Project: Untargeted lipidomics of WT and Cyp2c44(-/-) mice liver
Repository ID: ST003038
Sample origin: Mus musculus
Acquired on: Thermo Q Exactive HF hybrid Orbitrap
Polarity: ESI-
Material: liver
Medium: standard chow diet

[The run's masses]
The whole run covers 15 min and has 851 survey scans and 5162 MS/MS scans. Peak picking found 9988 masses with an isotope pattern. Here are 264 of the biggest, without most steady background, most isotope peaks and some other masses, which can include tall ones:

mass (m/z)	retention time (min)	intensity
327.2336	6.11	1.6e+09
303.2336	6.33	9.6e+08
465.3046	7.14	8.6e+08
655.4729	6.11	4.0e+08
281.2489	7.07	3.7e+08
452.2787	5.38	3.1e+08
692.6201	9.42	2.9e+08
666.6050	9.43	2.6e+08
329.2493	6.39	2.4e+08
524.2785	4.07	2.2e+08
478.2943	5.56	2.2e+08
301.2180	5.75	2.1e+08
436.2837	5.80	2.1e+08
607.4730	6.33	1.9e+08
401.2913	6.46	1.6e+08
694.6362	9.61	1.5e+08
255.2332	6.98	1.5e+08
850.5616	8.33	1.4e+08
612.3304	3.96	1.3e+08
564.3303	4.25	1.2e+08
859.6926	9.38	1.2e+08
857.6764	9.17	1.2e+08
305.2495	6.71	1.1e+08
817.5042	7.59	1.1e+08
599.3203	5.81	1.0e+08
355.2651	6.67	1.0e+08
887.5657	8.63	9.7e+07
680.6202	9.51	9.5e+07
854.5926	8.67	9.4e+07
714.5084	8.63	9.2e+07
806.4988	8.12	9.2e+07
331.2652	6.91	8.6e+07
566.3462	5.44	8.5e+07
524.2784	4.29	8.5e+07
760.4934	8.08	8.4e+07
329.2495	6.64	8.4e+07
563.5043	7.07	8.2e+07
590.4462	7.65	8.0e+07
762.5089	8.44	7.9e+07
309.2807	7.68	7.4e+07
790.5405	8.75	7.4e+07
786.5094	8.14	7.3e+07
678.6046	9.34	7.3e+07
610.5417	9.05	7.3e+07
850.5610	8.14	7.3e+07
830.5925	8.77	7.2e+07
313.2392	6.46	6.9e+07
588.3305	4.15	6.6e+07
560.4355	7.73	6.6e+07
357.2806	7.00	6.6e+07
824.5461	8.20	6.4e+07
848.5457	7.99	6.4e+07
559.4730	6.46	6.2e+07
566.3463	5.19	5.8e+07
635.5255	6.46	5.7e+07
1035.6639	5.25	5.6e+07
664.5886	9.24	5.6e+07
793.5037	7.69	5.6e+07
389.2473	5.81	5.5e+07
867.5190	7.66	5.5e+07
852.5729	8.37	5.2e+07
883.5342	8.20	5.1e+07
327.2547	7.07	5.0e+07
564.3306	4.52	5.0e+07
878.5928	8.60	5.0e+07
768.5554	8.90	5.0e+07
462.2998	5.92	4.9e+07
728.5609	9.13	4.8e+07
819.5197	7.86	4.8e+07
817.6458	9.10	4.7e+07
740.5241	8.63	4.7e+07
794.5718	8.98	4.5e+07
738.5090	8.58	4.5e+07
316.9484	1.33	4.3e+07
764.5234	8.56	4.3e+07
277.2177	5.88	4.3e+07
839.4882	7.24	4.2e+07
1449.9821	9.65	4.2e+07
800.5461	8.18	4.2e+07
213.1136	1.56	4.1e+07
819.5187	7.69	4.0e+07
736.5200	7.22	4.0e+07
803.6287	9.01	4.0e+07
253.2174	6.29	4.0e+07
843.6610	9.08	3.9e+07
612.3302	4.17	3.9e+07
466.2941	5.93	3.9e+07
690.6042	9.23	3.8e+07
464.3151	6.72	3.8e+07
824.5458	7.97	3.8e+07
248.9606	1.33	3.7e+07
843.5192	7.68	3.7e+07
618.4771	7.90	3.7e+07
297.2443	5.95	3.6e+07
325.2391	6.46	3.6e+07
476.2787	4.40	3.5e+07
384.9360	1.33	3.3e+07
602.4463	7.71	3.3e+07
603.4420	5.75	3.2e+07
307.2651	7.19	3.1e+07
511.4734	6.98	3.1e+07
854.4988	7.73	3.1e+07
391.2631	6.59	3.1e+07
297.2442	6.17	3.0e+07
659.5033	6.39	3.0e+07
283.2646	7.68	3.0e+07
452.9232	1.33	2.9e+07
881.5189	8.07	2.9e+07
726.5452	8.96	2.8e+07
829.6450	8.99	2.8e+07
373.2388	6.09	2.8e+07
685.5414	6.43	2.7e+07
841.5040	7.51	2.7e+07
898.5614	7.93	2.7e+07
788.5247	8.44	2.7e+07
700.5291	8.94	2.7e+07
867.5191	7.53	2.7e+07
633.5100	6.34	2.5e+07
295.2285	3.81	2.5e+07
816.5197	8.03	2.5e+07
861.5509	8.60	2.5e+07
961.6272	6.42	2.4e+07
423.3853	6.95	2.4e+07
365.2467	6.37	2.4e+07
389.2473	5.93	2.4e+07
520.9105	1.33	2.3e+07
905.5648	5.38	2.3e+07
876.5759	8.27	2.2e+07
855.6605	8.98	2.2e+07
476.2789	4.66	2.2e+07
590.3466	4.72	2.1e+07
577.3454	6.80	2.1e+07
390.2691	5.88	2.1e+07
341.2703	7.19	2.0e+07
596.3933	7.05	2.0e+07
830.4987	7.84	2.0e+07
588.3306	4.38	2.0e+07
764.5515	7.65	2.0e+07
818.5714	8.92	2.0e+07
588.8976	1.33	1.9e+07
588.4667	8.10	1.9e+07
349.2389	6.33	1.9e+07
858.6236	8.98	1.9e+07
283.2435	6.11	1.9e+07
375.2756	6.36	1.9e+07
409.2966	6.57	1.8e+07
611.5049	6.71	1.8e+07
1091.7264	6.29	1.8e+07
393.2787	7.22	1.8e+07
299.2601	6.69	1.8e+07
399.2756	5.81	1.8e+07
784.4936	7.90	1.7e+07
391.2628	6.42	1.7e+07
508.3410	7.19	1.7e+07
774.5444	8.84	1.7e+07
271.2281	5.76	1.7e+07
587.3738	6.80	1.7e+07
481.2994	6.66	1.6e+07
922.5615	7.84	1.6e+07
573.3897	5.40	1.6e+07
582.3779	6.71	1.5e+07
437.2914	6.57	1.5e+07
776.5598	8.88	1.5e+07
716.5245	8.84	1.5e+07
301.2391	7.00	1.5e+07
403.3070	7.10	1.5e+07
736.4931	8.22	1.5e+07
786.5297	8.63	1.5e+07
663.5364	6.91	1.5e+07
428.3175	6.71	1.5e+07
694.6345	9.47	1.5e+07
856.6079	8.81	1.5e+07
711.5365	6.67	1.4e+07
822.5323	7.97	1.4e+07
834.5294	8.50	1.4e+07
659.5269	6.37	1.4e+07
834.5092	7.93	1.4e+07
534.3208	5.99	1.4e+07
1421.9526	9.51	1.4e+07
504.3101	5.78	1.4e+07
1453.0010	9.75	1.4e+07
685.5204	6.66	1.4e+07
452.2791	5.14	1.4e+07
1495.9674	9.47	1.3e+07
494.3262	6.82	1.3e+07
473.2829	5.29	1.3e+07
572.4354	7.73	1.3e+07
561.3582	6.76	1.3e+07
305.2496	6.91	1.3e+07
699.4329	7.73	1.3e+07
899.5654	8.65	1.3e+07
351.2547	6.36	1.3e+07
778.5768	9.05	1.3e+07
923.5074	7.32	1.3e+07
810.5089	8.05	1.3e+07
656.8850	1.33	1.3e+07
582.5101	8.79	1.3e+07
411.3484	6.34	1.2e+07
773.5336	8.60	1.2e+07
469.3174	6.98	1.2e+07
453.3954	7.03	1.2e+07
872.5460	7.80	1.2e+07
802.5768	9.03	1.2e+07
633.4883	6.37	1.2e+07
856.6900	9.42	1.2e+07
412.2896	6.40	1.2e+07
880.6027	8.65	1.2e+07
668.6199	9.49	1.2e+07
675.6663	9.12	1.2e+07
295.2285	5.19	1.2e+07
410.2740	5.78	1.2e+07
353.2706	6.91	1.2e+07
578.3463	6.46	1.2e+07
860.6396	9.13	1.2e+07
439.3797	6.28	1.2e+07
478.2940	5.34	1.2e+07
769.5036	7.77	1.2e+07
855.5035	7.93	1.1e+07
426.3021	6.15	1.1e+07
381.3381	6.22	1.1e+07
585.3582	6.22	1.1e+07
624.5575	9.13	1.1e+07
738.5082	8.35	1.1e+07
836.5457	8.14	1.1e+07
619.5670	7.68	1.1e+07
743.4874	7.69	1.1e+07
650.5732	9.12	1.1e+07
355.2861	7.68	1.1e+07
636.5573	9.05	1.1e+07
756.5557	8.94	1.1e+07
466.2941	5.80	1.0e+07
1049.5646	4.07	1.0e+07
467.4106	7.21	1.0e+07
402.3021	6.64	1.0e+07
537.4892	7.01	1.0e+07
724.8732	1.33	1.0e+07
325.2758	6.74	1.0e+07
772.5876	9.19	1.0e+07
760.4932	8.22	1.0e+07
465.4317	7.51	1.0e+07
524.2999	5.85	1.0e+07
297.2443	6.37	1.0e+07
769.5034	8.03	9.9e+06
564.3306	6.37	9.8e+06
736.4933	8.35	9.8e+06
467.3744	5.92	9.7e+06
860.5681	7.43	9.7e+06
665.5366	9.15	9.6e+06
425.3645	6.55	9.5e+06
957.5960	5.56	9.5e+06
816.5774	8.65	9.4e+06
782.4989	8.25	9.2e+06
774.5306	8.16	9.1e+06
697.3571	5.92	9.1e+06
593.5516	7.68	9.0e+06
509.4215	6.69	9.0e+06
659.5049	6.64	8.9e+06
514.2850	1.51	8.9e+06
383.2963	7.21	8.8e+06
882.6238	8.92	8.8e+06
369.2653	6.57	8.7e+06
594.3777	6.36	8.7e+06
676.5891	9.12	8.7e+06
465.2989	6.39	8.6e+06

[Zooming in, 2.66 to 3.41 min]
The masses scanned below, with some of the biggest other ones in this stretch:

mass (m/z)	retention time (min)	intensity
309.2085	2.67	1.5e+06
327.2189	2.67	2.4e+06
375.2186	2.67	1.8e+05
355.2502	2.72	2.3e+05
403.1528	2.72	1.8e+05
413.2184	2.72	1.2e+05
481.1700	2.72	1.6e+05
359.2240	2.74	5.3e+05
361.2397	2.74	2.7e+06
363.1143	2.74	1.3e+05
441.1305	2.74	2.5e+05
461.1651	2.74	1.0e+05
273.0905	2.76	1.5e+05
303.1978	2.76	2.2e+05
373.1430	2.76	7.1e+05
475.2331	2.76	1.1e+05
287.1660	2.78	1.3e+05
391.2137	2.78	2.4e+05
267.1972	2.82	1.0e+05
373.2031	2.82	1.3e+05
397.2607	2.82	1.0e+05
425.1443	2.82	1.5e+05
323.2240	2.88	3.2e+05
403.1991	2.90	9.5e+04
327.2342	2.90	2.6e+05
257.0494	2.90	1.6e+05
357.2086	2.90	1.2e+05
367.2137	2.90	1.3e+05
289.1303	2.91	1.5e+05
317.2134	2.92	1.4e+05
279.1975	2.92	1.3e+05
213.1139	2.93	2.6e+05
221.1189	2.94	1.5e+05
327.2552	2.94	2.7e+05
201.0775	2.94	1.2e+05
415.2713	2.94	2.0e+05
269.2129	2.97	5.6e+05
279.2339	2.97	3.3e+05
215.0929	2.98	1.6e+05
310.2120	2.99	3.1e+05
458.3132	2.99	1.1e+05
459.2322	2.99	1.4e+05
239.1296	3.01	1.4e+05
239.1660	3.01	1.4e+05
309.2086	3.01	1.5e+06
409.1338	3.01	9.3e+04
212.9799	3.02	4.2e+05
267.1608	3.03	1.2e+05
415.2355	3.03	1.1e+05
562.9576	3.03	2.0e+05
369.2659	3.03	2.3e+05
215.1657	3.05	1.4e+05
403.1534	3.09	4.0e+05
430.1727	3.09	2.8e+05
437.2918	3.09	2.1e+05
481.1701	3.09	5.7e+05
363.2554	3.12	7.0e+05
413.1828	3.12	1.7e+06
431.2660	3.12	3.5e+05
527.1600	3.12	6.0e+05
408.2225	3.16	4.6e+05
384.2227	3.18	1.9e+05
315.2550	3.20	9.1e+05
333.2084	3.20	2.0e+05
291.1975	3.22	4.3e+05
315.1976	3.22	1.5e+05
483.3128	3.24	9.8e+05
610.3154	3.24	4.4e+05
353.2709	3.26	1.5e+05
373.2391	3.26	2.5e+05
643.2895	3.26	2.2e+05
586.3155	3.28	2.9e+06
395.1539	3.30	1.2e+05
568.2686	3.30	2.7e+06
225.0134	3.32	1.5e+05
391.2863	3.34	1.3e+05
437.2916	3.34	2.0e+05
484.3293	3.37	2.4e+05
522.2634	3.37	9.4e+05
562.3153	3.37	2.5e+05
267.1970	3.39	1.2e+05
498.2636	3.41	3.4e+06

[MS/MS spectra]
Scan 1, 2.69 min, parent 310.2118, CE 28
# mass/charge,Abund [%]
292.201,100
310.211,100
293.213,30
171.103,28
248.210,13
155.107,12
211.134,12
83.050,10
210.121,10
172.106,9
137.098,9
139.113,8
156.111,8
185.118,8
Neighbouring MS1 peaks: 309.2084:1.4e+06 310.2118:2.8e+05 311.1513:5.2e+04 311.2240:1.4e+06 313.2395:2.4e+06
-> Precursor loses H2O to 292.201. Low-mass fragments fit 171.103 C9H15O3-. No formula scored well. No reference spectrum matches.

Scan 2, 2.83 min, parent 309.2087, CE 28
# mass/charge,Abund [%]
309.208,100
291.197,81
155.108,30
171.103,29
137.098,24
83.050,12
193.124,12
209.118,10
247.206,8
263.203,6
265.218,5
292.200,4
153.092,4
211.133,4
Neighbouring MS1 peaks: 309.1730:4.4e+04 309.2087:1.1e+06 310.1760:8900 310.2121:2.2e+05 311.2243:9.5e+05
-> Composition C18H29O4-; not identified further. Estimated probability 1.00.
Peak assignments: 309.208 = C18H29O4- precursor | 291.197 = C18H27O3- loss of H2O | 265.218 = C17H29O2- loss of CO2 | 263.203 = C17H27O2- loss of CH2O2 | 247.206 = C17H27O- loss of CH2O3 | 211.133 = C12H19O3- loss of C6H10O | 209.118 = C12H17O3- loss of C6H12O | 193.124 = C12H17O2- loss of C6H12O2 | 171.103 = C9H15O3- loss of C9H14O | 155.108 = C9H15O2- loss of C9H14O2 | 153.092 = C9H13O2- loss of C9H16O2 | 137.098 = C9H13O- loss of C9H16O3 | 83.050 = C5H7O-

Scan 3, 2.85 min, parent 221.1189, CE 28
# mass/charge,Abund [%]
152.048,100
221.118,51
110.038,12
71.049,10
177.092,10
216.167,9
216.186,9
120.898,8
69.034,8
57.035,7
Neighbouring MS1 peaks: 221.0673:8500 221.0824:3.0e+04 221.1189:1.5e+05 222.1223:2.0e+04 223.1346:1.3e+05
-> Composition C13H17O3-; not identified further. Estimated probability 0.99.
Peak assignments: 221.118 = C13H17O3- precursor | 177.092 = C11H13O2- loss of C2H4O | 152.048 = C8H8O3-• | 110.038 = C6H6O2-• | 57.035 = C3H5O- loss of C10H12O2

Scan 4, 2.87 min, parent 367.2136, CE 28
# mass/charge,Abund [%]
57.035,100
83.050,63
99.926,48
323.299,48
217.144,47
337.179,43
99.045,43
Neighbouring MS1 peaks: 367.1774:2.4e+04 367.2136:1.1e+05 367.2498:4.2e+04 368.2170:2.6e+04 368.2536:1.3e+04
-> Tentative composition C20H31O6-. Estimated probability 0.68.
Peak assignments: 217.144 = C11H21O4- loss of C9H10O2 | 99.045 = C5H7O2- | 83.050 = C5H7O- | 57.035 = C3H5O-

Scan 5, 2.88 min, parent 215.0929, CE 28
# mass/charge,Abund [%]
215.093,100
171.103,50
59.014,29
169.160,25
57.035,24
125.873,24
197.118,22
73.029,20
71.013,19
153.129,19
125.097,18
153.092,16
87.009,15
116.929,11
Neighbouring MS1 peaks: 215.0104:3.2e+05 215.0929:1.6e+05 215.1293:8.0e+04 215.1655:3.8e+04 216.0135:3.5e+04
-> Composition C10H15O5-; not identified further. Estimated probability 1.00.
Peak assignments: 215.093 = C10H15O5- precursor | 171.103 = C9H15O3- loss of CO2 | 153.092 = C9H13O2- loss of CH2O3 | 125.097 = C8H13O- loss of C2H2O4 | 87.009 = C3H3O3- loss of C7H12O2 | 73.029 = C3H5O2- loss of C7H10O3 | 71.013 = C3H3O2- loss of C7H12O3 | 59.014 = C2H3O2- loss of C8H12O3 | 57.035 = C3H5O- loss of C7H10O4

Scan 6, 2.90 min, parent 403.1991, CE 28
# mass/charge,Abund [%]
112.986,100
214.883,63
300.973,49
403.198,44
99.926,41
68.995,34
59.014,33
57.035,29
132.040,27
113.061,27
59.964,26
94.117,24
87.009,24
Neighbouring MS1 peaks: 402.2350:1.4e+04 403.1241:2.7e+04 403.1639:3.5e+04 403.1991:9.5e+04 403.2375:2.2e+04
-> Low-mass fragments fit 113.061 C6H9O2-, 87.009 C3H3O3-, 59.014 C2H3O2-, 57.035 C3H5O-. No formula scored well. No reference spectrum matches. The spectrum may be mixed.

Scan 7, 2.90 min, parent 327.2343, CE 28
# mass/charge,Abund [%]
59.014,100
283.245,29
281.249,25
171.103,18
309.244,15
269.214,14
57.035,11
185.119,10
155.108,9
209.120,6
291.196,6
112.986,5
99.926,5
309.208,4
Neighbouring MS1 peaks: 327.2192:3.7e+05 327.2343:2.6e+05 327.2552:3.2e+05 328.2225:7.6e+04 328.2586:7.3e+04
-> Low-mass fragments fit 155.108 C9H15O2-, 59.014 C2H3O2-, 57.035 C3H5O-. No formula scored well. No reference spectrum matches. The spectrum may be mixed.

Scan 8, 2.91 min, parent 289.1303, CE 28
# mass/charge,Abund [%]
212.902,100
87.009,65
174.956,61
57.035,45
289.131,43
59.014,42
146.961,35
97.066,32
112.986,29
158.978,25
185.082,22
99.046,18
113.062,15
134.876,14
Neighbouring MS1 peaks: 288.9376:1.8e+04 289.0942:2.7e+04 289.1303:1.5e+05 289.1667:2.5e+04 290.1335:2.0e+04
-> Likely magnesium adduct ion: MgC12H24NO3Cl-. Estimated probability 0.54.

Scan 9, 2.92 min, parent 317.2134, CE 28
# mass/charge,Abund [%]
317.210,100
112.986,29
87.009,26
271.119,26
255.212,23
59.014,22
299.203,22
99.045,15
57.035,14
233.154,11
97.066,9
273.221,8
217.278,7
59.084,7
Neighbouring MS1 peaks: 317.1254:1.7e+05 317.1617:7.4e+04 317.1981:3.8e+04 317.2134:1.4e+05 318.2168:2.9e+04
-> Precursor loses H2O to 299.203. Low-mass fragments fit 99.045 C5H7O2-, 97.066 C6H9O-, 87.009 C3H3O3-, 59.014 C2H3O2-, 57.035 C3H5O-. No formula scored well. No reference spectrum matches. The spectrum may be mixed.

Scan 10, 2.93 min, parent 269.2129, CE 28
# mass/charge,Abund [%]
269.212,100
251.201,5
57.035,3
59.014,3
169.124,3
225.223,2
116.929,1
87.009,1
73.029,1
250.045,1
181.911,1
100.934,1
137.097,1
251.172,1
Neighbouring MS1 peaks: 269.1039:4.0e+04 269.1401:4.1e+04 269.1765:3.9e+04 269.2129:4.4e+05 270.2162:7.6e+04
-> Composition C16H29O3-; not identified further. Estimated probability 1.00.
Peak assignments: 269.212 = C16H29O3- precursor | 251.201 = C16H27O2- loss of H2O | 225.223 = C15H29O- loss of CO2 | 169.124 = C10H17O2- loss of C6H12O | 137.097 = C9H13O- loss of C7H16O2 | 87.009 = C3H3O3- loss of C13H26 | 73.029 = C3H5O2- loss of C13H24O | 59.014 = C2H3O2- | 57.035 = C3H5O-

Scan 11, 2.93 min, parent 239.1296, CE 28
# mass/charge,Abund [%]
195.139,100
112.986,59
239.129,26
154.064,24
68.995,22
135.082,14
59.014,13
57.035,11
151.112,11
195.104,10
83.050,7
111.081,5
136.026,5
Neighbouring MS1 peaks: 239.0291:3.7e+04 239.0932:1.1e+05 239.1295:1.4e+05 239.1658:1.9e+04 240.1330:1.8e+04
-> Tentative composition C13H19O4-. Estimated probability 0.75. The spectrum may be mixed.
Peak assignments: 239.129 = C13H19O4- precursor | 195.139 = C12H19O2- loss of CO2 | 195.104 = C11H15O3- loss of C2H4O | 154.064 = C8H10O3-• | 151.112 = C10H15O- loss of C3H4O3 | 135.082 = C9H11O- loss of C4H8O3 | 111.081 = C7H11O- loss of C6H8O3 | 83.050 = C5H7O- loss of C8H12O3 | 59.014 = C2H3O2- loss of C11H16O2 | 57.035 = C3H5O- loss of C10H14O3

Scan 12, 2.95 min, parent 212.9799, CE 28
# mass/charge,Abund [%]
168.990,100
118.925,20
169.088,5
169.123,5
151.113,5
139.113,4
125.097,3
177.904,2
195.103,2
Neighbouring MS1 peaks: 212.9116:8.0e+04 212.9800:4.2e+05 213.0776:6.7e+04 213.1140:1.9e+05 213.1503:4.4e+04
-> [M-H]- of C4HF7O2; probably PFBA, O=C(O)C(F)(F)C(F)(F)C(F)(F)F or a near isomer. Estimated probability 0.84. The spectrum may be mixed.
Peak assignments: 168.990 = C3F7- loss of CO2
Possible structures for C4HF7O2 [M-H]- (probability): PFBA, O=C(O)C(F)(F)C(F)(F)C(F)(F)F, p=48% | not listed, p=52%

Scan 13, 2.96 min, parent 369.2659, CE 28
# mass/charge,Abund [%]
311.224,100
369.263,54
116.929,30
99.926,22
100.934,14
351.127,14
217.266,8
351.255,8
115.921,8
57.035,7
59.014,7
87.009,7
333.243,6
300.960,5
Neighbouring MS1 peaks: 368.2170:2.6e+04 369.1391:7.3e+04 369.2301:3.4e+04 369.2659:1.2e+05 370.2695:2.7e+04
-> Tentative composition C21H37O5-. This scan alone may not settle the call. Estimated probability 0.78. The spectrum may be mixed.
Peak assignments: 369.263 = C21H37O5- precursor | 351.255 = C21H35O4- loss of H2O | 333.243 = C21H33O3- loss of 2 H2O | 311.224 = C18H31O4- loss of C3H6O | 87.009 = C3H3O3- | 59.014 = C2H3O2- | 57.035 = C3H5O-

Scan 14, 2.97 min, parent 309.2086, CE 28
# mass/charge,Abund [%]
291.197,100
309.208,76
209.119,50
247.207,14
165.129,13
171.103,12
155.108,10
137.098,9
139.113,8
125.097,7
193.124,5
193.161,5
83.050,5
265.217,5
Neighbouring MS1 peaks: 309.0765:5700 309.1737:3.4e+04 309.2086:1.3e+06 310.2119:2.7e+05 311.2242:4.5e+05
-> Level 3: related to FA 17:3;O, with +CH2O (+30.0106 Da). (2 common, 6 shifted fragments) That gives C18H30O4 ([M-H]-). The formula is firmer than the structure.
Peak assignments: 309.208 = C18H29O4- precursor | 291.197 = C18H27O3- loss of H2O | 265.217 = C17H29O2- loss of CO2 | 247.207 = C17H27O- loss of CH2O3 | 209.119 = C12H17O3- loss of C6H12O | 193.161 = C13H21O- loss of C5H8O3 | 165.129 = C11H17O- loss of C7H12O3

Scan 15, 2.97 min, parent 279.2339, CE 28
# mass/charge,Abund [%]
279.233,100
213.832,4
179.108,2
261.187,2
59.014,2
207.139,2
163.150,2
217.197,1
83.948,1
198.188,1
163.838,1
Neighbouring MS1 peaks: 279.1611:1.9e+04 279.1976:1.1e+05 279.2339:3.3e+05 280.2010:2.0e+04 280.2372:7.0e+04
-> Tentative composition C18H31O2-. This scan alone may not settle the call.

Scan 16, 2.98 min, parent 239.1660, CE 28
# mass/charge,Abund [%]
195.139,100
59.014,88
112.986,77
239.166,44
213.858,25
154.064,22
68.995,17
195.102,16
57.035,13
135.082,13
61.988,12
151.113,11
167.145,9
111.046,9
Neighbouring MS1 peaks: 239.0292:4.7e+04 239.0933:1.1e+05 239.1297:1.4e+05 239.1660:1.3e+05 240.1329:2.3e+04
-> Tentative composition C14H23O3-. Estimated probability 0.59. The spectrum may be mixed.
Peak assignments: 239.166 = C14H23O3- precursor | 195.139 = C12H19O2- loss of C2H4O | 195.102 = C11H15O3- loss of C3H8 | 167.145 = C11H19O- loss of C3H4O2 | 154.064 = C8H10O3-• | 151.113 = C10H15O- loss of C4H8O2 | 135.082 = C9H11O- loss of C5H12O2 | 111.046 = C6H7O2- loss of C8H16O | 59.014 = C2H3O2- loss of C12H20O | 57.035 = C3H5O- loss of C11H18O2

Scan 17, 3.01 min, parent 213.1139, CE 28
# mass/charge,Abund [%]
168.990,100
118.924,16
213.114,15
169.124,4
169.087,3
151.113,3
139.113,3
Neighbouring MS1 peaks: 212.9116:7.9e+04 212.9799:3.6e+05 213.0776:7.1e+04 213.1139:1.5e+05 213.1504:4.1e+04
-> Tentative composition C11H17O4-. Another ion of the same compound would help confirm this. Some main peaks are unassigned, so the spectrum may be mixed. The spectrum may be mixed.

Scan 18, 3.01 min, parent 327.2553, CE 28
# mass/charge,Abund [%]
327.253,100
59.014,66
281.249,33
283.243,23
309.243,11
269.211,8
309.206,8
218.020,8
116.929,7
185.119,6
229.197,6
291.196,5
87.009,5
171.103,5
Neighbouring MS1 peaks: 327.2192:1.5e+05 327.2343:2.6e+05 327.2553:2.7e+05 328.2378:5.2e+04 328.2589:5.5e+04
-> Tentative composition C19H35O4-. Estimated probability 0.77. The spectrum may be mixed.
Peak assignments: 327.253 = C19H35O4- precursor | 309.243 = C19H33O3- loss of H2O | 281.249 = C18H33O2- loss of CH2O2 | 229.197 = C17H25- | 185.119 = C10H17O3- loss of C9H18O | 171.103 = C9H15O3- loss of C10H20O | 87.009 = C3H3O3- | 59.014 = C2H3O2-

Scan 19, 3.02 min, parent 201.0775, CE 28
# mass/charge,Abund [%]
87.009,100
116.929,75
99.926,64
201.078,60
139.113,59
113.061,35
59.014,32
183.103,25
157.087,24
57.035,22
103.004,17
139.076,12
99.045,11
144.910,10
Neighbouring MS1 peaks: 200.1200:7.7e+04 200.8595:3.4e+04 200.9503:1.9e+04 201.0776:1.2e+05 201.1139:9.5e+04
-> Tentative composition C9H13O5-. This spectrum alone may not be enough to confirm it. Estimated probability 0.58. The spectrum may be mixed.
Peak assignments: 201.078 = C9H13O5- precursor | 157.087 = C8H13O3- loss of CO2 | 139.076 = C8H11O2- loss of CH2O3 | 113.061 = C6H9O2- loss of C3H4O3 | 103.004 = C3H3O4- loss of C6H10O | 99.045 = C5H7O2- loss of C4H6O3 | 87.009 = C3H3O3- loss of C6H10O2 | 59.014 = C2H3O2- loss of C7H10O3 | 57.035 = C3H5O- loss of C6H8O4

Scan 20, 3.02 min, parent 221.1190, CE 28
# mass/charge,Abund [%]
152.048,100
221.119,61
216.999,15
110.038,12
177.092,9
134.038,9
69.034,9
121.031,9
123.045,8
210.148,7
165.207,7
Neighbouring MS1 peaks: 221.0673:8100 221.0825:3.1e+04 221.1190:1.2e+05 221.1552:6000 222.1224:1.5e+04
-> Composition C13H17O3-; not identified further. Estimated probability 0.99.
Peak assignments: 221.119 = C13H17O3- precursor | 177.092 = C11H13O2- loss of C2H4O | 152.048 = C8H8O3-• | 123.045 = C7H7O2- loss of C6H10O | 110.038 = C6H6O2-• | 69.034 = C4H5O- loss of C9H12O2

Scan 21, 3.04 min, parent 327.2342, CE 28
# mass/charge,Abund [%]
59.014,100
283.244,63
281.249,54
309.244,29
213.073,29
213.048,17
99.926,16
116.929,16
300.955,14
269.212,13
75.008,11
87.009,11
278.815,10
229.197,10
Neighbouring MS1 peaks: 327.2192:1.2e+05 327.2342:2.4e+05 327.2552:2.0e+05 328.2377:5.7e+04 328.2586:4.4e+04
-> Precursor loses CO2 to 283.244. Low-mass fragments fit 87.009 C3H3O3-, 75.008 C2H3O3-, 59.014 C2H3O2-. No formula scored well. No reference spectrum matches. The spectrum may be mixed.

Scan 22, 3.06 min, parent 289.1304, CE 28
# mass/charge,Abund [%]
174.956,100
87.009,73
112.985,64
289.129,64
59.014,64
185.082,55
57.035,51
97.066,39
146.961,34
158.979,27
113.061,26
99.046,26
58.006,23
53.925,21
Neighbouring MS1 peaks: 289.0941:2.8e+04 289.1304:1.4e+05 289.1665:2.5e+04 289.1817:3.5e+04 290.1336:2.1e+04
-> Likely magnesium adduct ion: MgC12H24NO3Cl-. Estimated probability 0.54. The spectrum may be mixed.

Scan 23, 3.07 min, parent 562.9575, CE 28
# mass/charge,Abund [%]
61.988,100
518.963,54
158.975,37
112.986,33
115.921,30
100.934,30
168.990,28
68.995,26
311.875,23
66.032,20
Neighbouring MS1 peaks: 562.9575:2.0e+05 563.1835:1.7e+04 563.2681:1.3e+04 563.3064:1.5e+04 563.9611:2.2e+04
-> Likely inorganic or metal-containing ion. Estimated probability 0.80.

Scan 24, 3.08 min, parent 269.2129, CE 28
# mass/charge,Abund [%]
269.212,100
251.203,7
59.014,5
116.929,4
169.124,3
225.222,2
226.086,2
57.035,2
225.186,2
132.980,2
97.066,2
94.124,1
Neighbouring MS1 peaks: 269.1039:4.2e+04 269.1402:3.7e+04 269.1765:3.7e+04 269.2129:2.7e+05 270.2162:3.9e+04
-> Composition C16H29O3-; not identified further. Estimated probability 1.00.
Peak assignments: 269.212 = C16H29O3- precursor | 251.203 = C16H27O2- loss of H2O | 225.222 = C15H29O- loss of CO2 | 225.186 = C14H25O2- loss of C2H4O | 169.124 = C10H17O2- loss of C6H12O | 97.066 = C6H9O- loss of C10H20O2 | 59.014 = C2H3O2- | 57.035 = C3H5O-

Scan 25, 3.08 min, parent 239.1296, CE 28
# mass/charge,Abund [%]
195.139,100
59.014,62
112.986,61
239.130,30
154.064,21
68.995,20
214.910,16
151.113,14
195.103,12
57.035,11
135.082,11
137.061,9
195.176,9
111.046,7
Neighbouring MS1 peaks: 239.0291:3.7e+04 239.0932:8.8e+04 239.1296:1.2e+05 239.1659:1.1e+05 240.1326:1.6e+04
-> Tentative composition C13H19O4-. Estimated probability 0.75. The spectrum may be mixed.
Peak assignments: 239.130 = C13H19O4- precursor | 195.139 = C12H19O2- loss of CO2 | 195.103 = C11H15O3- loss of C2H4O | 154.064 = C8H10O3-• | 151.113 = C10H15O- loss of C3H4O3 | 137.061 = C8H9O2- loss of C5H10O2 | 135.082 = C9H11O- loss of C4H8O3 | 111.046 = C6H7O2- loss of C7H12O2 | 59.014 = C2H3O2- loss of C11H16O2 | 57.035 = C3H5O- loss of C10H14O3

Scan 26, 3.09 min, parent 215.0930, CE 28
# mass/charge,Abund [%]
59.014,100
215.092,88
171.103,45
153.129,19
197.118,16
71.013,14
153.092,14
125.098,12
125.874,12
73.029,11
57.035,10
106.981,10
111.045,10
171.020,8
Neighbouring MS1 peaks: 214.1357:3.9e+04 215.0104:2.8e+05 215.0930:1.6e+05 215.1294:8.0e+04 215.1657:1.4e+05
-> Composition C10H15O5-; not identified further. Estimated probability 1.00.
Peak assignments: 215.092 = C10H15O5- precursor | 171.103 = C9H15O3- loss of CO2 | 153.092 = C9H13O2- loss of CH2O3 | 125.098 = C8H13O- loss of C2H2O4 | 111.045 = C6H7O2- loss of C4H8O3 | 73.029 = C3H5O2- loss of C7H10O3 | 71.013 = C3H3O2- loss of C7H12O3 | 59.014 = C2H3O2- loss of C8H12O3 | 57.035 = C3H5O- loss of C7H10O4

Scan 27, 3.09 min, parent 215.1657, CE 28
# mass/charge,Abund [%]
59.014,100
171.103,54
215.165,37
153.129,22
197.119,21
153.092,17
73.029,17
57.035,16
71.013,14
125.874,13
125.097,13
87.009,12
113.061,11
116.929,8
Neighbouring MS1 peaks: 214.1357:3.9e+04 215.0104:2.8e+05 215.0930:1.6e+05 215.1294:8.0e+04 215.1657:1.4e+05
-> Tentative composition C12H23O3-. Estimated probability 0.82. The spectrum may be mixed.
Peak assignments: 215.165 = C12H23O3- precursor | 171.103 = C9H15O3- loss of C3H8 | 153.129 = C10H17O- loss of C2H6O2 | 153.092 = C9H13O2- | 125.097 = C8H13O- loss of C4H10O2 | 113.061 = C6H9O2- loss of C6H14O | 87.009 = C3H3O3- loss of C9H20 | 73.029 = C3H5O2- loss of C9H18O | 71.013 = C3H3O2- loss of C9H20O | 59.014 = C2H3O2- loss of C10H20O | 57.035 = C3H5O- loss of C9H18O2

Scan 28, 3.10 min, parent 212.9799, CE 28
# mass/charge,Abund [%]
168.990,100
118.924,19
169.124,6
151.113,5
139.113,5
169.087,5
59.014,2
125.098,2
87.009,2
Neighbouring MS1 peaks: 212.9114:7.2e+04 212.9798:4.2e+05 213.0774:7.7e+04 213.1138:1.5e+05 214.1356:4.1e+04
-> [M-H]- of C4HF7O2; probably PFBA, O=C(O)C(F)(F)C(F)(F)C(F)(F)F or a near isomer. Estimated probability 0.83.
Peak assignments: 168.990 = C3F7- loss of CO2
Possible structures for C4HF7O2 [M-H]- (probability): PFBA, O=C(O)C(F)(F)C(F)(F)C(F)(F)F, p=48% | not listed, p=52%

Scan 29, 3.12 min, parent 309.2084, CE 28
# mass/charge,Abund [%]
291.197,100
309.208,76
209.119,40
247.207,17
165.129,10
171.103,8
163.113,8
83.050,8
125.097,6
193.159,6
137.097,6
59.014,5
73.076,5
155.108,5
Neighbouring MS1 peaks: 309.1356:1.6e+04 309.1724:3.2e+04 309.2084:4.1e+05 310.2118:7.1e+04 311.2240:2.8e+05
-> Composition C18H29O4-; not identified further. Estimated probability 0.99.
Peak assignments: 309.208 = C18H29O4- precursor | 291.197 = C18H27O3- loss of H2O | 247.207 = C17H27O- loss of CH2O3 | 209.119 = C12H17O3- loss of C6H12O | 193.159 = C13H21O- loss of C5H8O3 | 171.103 = C9H15O3- loss of C9H14O | 165.129 = C11H17O- loss of C7H12O3 | 163.113 = C11H15O- loss of C7H14O3 | 155.108 = C9H15O2- loss of C9H14O2 | 137.097 = C9H13O- loss of C9H16O3 | 125.097 = C8H13O- loss of C10H16O3 | 83.050 = C5H7O- | 59.014 = C2H3O2-

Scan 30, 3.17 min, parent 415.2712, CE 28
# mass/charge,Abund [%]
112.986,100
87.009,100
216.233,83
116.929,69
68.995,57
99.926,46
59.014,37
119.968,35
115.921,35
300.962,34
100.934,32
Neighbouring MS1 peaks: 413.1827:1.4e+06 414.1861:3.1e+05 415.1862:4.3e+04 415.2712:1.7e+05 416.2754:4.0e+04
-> Tentative composition C22H39O7-. Some main peaks are unassigned, so the spectrum may be mixed. The spectrum may be mixed.

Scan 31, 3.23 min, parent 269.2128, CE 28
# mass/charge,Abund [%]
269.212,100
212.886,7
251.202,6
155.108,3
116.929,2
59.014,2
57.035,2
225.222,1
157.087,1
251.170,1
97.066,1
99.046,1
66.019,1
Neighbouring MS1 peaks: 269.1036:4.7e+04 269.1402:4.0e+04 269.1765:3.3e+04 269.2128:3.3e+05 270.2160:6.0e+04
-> Tentative composition C16H29O3-. May be an in-source fragment. Estimated probability 0.85.
Peak assignments: 269.212 = C16H29O3- precursor | 251.202 = C16H27O2- loss of H2O | 225.222 = C15H29O- loss of CO2 | 157.087 = C8H13O3- loss of C8H16 | 155.108 = C9H15O2- loss of C7H14O | 99.046 = C5H7O2- loss of C11H22O | 97.066 = C6H9O- loss of C10H20O2 | 59.014 = C2H3O2- | 57.035 = C3H5O-

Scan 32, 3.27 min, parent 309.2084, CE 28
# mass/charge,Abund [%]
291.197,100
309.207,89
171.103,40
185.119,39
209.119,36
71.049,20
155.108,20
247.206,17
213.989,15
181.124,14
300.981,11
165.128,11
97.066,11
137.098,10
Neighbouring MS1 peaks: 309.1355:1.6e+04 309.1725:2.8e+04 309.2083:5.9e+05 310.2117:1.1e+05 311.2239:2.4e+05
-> Composition C18H29O4-; not identified further. Estimated probability 1.00.
Peak assignments: 309.207 = C18H29O4- precursor | 291.197 = C18H27O3- loss of H2O | 209.119 = C12H17O3- loss of C6H12O | 185.119 = C10H17O3- loss of C8H12O | 181.124 = C11H17O2- loss of C7H12O2 | 171.103 = C9H15O3- loss of C9H14O | 165.128 = C11H17O- loss of C7H12O3 | 155.108 = C9H15O2- loss of C9H14O2 | 137.098 = C9H13O- loss of C9H16O3 | 97.066 = C6H9O- | 71.049 = C4H7O-

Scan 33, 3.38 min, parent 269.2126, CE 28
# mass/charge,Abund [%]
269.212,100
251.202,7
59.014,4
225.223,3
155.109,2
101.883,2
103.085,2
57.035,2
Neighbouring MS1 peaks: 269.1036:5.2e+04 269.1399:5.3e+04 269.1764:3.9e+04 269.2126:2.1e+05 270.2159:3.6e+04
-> Composition C16H29O3-; not identified further. Estimated probability 0.95.
Peak assignments: 269.212 = C16H29O3- precursor | 251.202 = C16H27O2- loss of H2O | 225.223 = C15H29O- loss of CO2 | 155.109 = C9H15O2- loss of C7H14O | 59.014 = C2H3O2- | 57.035 = C3H5O-

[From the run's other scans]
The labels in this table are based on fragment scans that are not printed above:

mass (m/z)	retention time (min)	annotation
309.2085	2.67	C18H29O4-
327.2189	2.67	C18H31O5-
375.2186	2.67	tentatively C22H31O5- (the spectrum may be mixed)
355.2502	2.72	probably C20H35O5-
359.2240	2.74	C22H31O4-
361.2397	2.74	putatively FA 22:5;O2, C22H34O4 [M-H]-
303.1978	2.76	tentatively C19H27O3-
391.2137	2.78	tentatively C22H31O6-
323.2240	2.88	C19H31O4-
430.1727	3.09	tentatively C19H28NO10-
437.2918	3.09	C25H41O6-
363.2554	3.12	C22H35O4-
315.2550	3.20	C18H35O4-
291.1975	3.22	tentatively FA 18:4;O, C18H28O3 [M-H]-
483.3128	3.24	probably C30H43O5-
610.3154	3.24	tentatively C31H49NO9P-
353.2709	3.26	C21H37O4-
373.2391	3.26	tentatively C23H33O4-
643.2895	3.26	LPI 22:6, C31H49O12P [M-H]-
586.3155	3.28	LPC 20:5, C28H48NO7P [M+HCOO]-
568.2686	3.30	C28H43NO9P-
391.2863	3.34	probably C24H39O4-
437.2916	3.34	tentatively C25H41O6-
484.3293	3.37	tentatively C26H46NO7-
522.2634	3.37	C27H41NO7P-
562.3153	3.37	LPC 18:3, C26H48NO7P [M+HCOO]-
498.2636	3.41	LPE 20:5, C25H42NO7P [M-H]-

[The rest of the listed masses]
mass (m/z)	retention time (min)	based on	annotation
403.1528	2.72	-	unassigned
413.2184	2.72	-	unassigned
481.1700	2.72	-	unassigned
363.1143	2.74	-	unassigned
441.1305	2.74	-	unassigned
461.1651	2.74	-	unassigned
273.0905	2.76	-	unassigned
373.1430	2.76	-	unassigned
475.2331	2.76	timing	probably [M+CF3COO]- of the molecule that gives 361.2397 (putatively FA 22:5;O2)
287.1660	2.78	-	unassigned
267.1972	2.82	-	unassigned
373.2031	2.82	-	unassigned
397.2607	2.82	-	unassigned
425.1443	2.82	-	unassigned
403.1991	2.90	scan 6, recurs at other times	unassigned (perhaps background, or a peak's tail)
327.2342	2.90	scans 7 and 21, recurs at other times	unassigned (perhaps background, or a peak's tail)
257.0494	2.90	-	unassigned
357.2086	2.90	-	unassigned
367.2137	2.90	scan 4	tentatively C20H31O6-
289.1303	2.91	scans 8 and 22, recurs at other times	probably a magnesium adduct ion (perhaps background, or a peak's tail)
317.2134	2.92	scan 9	unassigned
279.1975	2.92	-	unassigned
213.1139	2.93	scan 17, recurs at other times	tentatively C11H17O4- (the spectrum may be mixed) (perhaps background, or a peak's tail)
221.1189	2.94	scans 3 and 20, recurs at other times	C13H17O3- (perhaps background, or a peak's tail)
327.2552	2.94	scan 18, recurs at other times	tentatively C19H35O4- (the spectrum may be mixed) (perhaps background, or a peak's tail)
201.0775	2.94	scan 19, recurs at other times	tentatively C9H13O5- (the spectrum may be mixed) (perhaps background, or a peak's tail)
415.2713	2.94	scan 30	tentatively C22H39O7- (the spectrum may be mixed)
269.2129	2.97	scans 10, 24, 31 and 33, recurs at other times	C16H29O3- (perhaps background, or a peak's tail)
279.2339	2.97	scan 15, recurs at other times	tentatively C18H31O2- (perhaps background, or a peak's tail)
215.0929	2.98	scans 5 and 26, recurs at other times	C10H15O5- (perhaps background, or a peak's tail)
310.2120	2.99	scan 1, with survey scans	probably an isotope peak of 309.2086
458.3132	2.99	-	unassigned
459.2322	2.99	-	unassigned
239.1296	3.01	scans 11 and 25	tentatively C13H19O4- (the spectrum may be mixed)
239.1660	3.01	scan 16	tentatively C14H23O3- (the spectrum may be mixed)
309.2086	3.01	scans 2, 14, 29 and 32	probably C18H30O4 [M-H]-
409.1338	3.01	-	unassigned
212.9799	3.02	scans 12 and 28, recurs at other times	likely PFBA or an isomer, C4HF7O2 [M-H]- (the spectrum may be mixed), usually a lab contaminant (perhaps background, or a peak's tail)
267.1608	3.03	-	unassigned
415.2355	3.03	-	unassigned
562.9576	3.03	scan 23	probably an inorganic or metal-containing ion
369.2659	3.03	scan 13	tentatively C21H37O5- (the spectrum may be mixed)
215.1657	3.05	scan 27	tentatively C12H23O3- (the spectrum may be mixed)
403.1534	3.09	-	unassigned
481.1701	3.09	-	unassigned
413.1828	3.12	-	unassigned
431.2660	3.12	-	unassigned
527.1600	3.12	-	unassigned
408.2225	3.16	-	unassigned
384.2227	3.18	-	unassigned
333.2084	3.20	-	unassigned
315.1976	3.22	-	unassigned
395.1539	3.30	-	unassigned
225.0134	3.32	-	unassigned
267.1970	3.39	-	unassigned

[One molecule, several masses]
- At 2.74 min, 2 masses probably come from one molecule, putatively FA 22:5;O2 (C22H34O4): 361.2397 [M-H]- and 475.2331 [M+CF3COO]-.